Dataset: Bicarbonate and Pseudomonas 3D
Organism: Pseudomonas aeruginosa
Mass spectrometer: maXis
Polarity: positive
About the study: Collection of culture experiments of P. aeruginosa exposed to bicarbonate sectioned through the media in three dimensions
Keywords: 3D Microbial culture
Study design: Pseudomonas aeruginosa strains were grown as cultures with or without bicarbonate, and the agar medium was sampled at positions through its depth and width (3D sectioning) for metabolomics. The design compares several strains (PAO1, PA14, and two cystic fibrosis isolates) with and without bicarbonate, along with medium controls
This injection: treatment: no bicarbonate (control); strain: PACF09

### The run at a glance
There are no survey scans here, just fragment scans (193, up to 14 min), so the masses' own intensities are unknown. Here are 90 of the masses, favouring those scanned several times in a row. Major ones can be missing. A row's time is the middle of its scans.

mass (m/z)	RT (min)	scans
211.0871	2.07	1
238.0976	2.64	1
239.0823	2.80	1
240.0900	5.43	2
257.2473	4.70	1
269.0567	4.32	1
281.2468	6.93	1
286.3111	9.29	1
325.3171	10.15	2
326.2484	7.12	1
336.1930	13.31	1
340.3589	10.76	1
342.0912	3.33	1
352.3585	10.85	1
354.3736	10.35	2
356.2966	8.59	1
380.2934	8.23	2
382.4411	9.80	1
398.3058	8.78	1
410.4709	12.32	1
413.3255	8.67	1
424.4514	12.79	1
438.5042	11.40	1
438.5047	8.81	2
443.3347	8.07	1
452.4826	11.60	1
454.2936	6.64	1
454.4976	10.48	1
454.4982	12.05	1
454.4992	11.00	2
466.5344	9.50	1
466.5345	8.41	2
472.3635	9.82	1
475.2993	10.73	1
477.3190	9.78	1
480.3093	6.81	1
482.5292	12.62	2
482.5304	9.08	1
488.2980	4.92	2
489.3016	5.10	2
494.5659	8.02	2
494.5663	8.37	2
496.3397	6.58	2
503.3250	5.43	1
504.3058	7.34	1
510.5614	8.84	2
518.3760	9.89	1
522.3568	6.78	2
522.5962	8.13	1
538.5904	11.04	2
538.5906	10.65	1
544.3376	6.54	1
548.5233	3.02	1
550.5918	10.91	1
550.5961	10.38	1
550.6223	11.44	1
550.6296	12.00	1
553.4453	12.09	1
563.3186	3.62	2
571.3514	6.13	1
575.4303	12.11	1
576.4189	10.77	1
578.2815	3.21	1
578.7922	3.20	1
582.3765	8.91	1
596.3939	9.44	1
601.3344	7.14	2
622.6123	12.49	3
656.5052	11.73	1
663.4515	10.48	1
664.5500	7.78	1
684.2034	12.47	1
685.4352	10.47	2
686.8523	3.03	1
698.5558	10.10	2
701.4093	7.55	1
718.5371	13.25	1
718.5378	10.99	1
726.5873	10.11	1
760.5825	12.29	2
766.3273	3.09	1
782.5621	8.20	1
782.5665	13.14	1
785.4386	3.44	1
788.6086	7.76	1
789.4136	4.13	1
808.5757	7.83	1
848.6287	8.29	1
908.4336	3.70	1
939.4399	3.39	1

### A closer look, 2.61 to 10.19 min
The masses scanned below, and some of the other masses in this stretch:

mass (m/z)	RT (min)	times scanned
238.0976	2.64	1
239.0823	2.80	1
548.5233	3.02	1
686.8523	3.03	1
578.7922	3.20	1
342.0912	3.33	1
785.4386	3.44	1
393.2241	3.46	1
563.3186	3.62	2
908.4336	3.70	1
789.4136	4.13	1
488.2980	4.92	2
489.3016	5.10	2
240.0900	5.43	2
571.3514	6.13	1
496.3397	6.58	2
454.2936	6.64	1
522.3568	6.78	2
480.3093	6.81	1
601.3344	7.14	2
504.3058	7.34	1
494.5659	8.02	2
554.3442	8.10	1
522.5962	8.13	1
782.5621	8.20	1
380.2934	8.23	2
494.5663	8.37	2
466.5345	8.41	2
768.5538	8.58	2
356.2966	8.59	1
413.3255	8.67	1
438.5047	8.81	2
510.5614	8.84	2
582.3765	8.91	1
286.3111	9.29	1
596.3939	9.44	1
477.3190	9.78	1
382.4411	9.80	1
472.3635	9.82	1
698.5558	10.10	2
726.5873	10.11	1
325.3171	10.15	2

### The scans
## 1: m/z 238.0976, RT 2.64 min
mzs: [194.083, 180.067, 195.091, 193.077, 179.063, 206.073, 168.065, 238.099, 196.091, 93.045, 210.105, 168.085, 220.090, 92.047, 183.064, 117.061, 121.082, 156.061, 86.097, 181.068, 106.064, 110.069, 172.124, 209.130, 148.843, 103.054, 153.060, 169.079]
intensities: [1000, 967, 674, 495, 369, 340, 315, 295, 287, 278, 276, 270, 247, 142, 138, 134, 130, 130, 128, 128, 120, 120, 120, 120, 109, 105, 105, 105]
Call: C14H12N3O+; most likely C14H11N3O as [M+H]+. No structure assigned.

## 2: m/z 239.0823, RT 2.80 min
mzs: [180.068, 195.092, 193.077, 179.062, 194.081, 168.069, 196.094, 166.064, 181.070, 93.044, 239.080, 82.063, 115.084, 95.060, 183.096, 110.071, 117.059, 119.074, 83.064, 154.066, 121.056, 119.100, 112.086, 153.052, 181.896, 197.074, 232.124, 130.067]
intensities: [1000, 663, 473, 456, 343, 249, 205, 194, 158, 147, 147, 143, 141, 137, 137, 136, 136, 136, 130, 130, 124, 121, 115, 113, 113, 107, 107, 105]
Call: C14H11N2O2+; most likely C14H10N2O2 as [M+H]+. No structure assigned.

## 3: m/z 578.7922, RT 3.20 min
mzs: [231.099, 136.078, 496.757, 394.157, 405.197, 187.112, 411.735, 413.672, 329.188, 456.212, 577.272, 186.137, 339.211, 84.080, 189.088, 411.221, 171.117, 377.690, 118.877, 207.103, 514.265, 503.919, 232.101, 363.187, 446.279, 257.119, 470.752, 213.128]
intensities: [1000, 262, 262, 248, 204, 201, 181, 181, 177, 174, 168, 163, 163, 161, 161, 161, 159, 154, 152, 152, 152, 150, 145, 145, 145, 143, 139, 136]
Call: Fragments with one fitting formula: 171.117 C13H15+, 84.080 C5H10N+. No formula scored well. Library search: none.

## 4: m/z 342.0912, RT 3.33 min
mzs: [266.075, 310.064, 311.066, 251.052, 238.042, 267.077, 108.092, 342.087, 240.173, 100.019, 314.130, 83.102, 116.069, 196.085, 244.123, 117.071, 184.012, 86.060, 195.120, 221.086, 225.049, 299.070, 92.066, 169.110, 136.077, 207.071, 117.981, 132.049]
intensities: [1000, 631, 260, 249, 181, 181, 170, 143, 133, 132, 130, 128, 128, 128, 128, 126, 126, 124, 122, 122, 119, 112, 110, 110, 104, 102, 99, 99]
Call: Mass differences fit CH4O to 310.064. Fragments with one fitting formula: 116.069 C5H10NO2+, 86.060 C4H8NO+. No formula scored well. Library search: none.

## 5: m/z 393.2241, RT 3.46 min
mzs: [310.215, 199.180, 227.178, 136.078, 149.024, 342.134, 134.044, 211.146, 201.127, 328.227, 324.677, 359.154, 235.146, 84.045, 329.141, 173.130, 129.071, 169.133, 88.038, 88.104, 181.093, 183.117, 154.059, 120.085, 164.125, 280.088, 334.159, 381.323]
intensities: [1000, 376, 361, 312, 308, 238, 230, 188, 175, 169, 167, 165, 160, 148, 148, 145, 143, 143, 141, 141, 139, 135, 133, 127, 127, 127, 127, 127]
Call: Fragments with one fitting formula: 88.038 C3H6NO2+, 84.045 C4H6NO+. No formula scored well. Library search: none.

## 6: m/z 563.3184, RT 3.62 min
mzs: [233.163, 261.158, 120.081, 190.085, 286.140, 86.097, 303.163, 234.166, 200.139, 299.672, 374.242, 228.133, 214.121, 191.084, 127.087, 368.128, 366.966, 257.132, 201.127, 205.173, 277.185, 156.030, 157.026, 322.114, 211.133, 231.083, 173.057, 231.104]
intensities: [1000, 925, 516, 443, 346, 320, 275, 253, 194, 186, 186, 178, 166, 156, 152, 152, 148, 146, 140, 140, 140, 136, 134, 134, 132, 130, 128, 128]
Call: Tentative composition C27H43N6O7+. Confidence 0.57.
Peak assignments:
- 86.097: C5H12N+
- 120.081: C8H10N+
- 127.087: C6H11N2O+
- 190.085: C11H12NO2+
- 191.084: C15H11+
- 200.139: C9H18N3O2+
- 201.127: C14H17O+
- 211.133: C12H19O3+
- 214.121: C14H16NO+
- 228.133: C10H18N3O3+
- 231.083: C6H11N6O4+
- 233.163: C14H21N2O+
- 257.132: C20H17+
- 277.185: C11H25N4O4+
- 286.140: C12H20N3O5+
- 322.114: C13H16N5O5+
- 374.242: C21H32N3O3+ (C6H11N3O4 lost)

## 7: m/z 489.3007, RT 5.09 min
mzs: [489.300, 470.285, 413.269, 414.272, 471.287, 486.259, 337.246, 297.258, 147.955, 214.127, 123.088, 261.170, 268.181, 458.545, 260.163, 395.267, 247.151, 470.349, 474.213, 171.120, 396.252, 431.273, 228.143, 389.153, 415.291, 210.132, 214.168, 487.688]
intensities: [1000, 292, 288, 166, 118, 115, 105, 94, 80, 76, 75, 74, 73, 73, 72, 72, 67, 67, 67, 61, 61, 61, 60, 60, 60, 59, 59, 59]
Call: Tentative composition C26H43NNaO6+. The selected precursor is its M+1 isotope peak.

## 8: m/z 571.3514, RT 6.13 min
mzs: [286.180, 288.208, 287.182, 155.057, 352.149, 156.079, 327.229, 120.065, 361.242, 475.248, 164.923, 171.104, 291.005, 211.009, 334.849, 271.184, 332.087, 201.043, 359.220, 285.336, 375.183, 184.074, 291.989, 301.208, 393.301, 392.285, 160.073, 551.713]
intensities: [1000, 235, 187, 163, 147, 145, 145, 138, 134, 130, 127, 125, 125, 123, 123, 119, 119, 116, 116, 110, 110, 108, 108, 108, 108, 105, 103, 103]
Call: Possibly a dimer of the ion at 286.180. Fragments with one fitting formula: 120.065 C4H10NO3+. No formula scored well. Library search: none.

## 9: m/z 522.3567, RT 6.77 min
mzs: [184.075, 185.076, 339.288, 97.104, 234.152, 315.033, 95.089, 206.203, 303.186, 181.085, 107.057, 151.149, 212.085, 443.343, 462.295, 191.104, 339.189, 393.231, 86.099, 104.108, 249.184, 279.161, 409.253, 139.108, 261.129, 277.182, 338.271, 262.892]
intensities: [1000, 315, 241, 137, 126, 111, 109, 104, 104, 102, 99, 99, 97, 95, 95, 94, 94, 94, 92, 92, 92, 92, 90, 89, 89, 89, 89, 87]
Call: Tentative composition C26H53NO7P+. Confidence 0.57. Class: Glycerophospholipids.
Peak assignments:
- 104.108: C5H14NO+
- 181.085: C10H13O3+
- 249.184: C16H25O2+
- 338.271: C20H36NO3+
- 339.288: C21H39O3+ (C5H14NO4P lost)
- 462.295: C23H45NO6P+ (C3H8O lost)

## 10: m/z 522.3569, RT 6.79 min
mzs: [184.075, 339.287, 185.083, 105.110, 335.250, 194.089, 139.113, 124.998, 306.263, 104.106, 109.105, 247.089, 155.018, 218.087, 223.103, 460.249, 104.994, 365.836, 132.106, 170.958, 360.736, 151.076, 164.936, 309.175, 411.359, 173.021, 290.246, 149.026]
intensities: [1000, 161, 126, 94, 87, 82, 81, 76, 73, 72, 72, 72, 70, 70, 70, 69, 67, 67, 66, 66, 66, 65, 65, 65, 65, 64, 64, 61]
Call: [M+H]+ of LPC 18:1, C26H52NO7P (rule-based lipid annotation).
Peak assignments:
- 104.106: C5H14NO+
- 151.076: C9H11O2+
- 173.021: C3H10O6P+
- 185.083: C12H11NO+•
- 306.263: C16H36NO4+
- 339.287: C21H39O3+ (C5H14NO4P lost)

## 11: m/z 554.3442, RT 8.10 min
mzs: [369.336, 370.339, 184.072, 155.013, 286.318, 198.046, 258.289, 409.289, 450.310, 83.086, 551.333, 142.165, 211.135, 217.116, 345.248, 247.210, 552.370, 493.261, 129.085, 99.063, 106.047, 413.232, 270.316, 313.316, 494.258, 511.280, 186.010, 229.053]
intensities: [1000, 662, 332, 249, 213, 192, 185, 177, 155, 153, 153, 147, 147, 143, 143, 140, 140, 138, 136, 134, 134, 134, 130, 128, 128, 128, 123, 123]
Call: Tentative composition C26H53NO9P+. Confidence 0.78.
Peak assignments:
- 83.086: C6H11+
- 184.072: C5H15NO4P+
- 211.135: C15H17N+•
- 270.316: C18H40N+
- 369.336: C23H45O3+ (C3H8NO6P lost)
- 409.289: C24H42O3P+
- 413.232: C18H38O8P+ (C8H15NO lost)

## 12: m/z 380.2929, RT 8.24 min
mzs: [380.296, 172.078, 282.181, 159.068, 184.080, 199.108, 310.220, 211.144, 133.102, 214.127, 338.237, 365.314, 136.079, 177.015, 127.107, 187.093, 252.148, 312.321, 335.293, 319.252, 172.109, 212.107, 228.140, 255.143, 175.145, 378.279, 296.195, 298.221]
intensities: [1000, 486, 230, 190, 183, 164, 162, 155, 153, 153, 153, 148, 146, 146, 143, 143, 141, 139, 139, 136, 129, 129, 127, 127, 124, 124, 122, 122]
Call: Tentative composition C26H38NO+. A better scan would help confirm this. Much of the strong signal is not assigned to this ion.

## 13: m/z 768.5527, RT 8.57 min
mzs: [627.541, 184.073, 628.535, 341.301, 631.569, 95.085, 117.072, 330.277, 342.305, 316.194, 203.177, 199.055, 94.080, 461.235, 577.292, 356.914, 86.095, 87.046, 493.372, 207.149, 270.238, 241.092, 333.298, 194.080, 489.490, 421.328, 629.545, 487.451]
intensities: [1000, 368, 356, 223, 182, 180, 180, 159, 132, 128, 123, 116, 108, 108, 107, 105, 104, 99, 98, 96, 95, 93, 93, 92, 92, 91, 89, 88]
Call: Ion formula C43H79NO8P+; adduct and structure open.

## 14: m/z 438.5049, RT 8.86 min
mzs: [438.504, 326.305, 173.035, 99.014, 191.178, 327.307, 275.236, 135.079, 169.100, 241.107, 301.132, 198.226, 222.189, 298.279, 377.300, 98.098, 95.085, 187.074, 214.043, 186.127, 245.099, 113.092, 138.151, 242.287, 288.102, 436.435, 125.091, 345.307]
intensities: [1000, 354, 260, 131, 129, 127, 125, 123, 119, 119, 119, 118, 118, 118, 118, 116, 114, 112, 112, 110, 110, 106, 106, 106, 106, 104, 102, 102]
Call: Fragments with one fitting formula: 95.085 C7H11+. No formula scored well. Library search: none.

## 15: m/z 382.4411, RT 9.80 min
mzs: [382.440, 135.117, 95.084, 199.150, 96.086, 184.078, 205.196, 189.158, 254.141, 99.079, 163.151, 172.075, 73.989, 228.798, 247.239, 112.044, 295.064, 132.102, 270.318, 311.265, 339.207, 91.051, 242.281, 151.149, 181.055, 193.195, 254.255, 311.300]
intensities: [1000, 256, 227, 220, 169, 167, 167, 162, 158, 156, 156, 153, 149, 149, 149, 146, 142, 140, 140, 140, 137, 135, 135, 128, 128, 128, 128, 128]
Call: Tentative composition C26H56N+. Much of the strong signal is not assigned to this ion.

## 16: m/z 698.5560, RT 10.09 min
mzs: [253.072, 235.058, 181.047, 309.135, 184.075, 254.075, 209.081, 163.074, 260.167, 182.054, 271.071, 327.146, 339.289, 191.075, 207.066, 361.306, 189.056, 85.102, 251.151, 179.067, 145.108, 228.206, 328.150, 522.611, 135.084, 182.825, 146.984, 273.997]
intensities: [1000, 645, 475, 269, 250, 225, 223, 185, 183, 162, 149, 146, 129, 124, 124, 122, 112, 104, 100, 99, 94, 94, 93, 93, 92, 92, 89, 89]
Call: Tentative composition C40H76NO8+. Confidence 0.54.
Peak assignments:
- 85.102: C6H13+
- 163.074: C10H11O2+
- 184.075: C12H10NO+
- 207.066: C11H11O4+
- 209.081: C11H13O4+
- 235.058: C12H11O5+
- 251.151: C14H21NO3+•
- 253.072: C12H13O6+
- 339.289: C21H39O3+

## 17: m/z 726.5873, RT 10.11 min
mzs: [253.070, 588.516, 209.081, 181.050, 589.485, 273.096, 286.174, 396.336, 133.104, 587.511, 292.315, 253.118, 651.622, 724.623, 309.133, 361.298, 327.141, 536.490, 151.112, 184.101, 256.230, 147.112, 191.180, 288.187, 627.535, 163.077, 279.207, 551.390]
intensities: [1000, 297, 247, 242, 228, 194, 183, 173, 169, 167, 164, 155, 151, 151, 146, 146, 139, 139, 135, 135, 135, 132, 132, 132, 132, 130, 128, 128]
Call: Tentative composition C42H80NO8+. Confidence 0.54.
Peak assignments:
- 151.112: C10H15O+
- 181.050: C9H9O4+
- 191.180: C14H23+
- 209.081: C11H13O4+
- 253.070: C12H13O6+
- 273.096: C12H17O7+
- 288.187: C22H24+•
- 309.133: C16H21O6+
- 327.141: C16H23O7+
- 361.298: C23H39NO2+•
- 396.336: C28H44O+•
- 588.516: C34H70NO6+ (C8H10O2 lost)
- 627.535: C41H71O4+

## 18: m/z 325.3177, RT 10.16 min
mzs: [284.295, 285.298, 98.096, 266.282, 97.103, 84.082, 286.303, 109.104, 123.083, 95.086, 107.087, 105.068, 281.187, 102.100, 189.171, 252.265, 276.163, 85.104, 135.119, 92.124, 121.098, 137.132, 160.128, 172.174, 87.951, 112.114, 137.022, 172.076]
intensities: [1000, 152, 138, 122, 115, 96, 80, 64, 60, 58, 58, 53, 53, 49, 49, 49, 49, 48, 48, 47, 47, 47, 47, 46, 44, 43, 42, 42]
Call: Fragments with one fitting formula: 98.096 C6H12N+, 95.086 C7H11+, 84.082 C5H10N+. No formula scored well. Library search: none.

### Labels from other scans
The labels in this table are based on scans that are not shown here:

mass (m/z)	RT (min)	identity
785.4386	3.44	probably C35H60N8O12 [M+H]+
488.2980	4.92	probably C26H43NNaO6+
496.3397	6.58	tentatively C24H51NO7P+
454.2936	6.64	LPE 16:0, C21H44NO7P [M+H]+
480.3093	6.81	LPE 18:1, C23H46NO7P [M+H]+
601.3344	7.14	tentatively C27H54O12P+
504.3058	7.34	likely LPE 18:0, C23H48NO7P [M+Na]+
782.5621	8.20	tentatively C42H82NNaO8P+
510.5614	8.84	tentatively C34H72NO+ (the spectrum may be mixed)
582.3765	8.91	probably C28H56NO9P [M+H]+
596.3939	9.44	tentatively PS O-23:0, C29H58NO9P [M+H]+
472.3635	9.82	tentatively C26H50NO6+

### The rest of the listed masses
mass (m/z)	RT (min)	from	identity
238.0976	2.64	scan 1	probably C14H11N3O [M+H]+
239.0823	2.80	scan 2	probably C14H10N2O2 [M+H]+
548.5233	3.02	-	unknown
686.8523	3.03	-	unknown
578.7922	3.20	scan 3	unknown
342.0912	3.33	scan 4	unknown
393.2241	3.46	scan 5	unknown
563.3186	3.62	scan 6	tentatively C27H43N6O7+
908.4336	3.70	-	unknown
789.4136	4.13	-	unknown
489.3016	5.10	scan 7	perhaps an isotope peak of C26H43NNaO6+
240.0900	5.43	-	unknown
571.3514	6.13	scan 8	unknown
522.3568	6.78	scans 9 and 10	LPC 18:1, C26H52NO7P [M+H]+
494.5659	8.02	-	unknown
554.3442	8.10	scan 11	tentatively C26H53NO9P+
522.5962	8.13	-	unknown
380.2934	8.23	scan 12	tentatively C26H38NO+ (the spectrum may be mixed)
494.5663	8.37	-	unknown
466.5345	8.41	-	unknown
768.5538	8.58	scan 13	probably C43H79NO8P+
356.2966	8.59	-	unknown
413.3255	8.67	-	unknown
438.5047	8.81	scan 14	unknown
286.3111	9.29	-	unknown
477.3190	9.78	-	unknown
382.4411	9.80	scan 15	tentatively C26H56N+ (the spectrum may be mixed)
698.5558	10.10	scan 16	tentatively C40H76NO8+
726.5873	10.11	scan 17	tentatively C42H80NO8+
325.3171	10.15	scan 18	unknown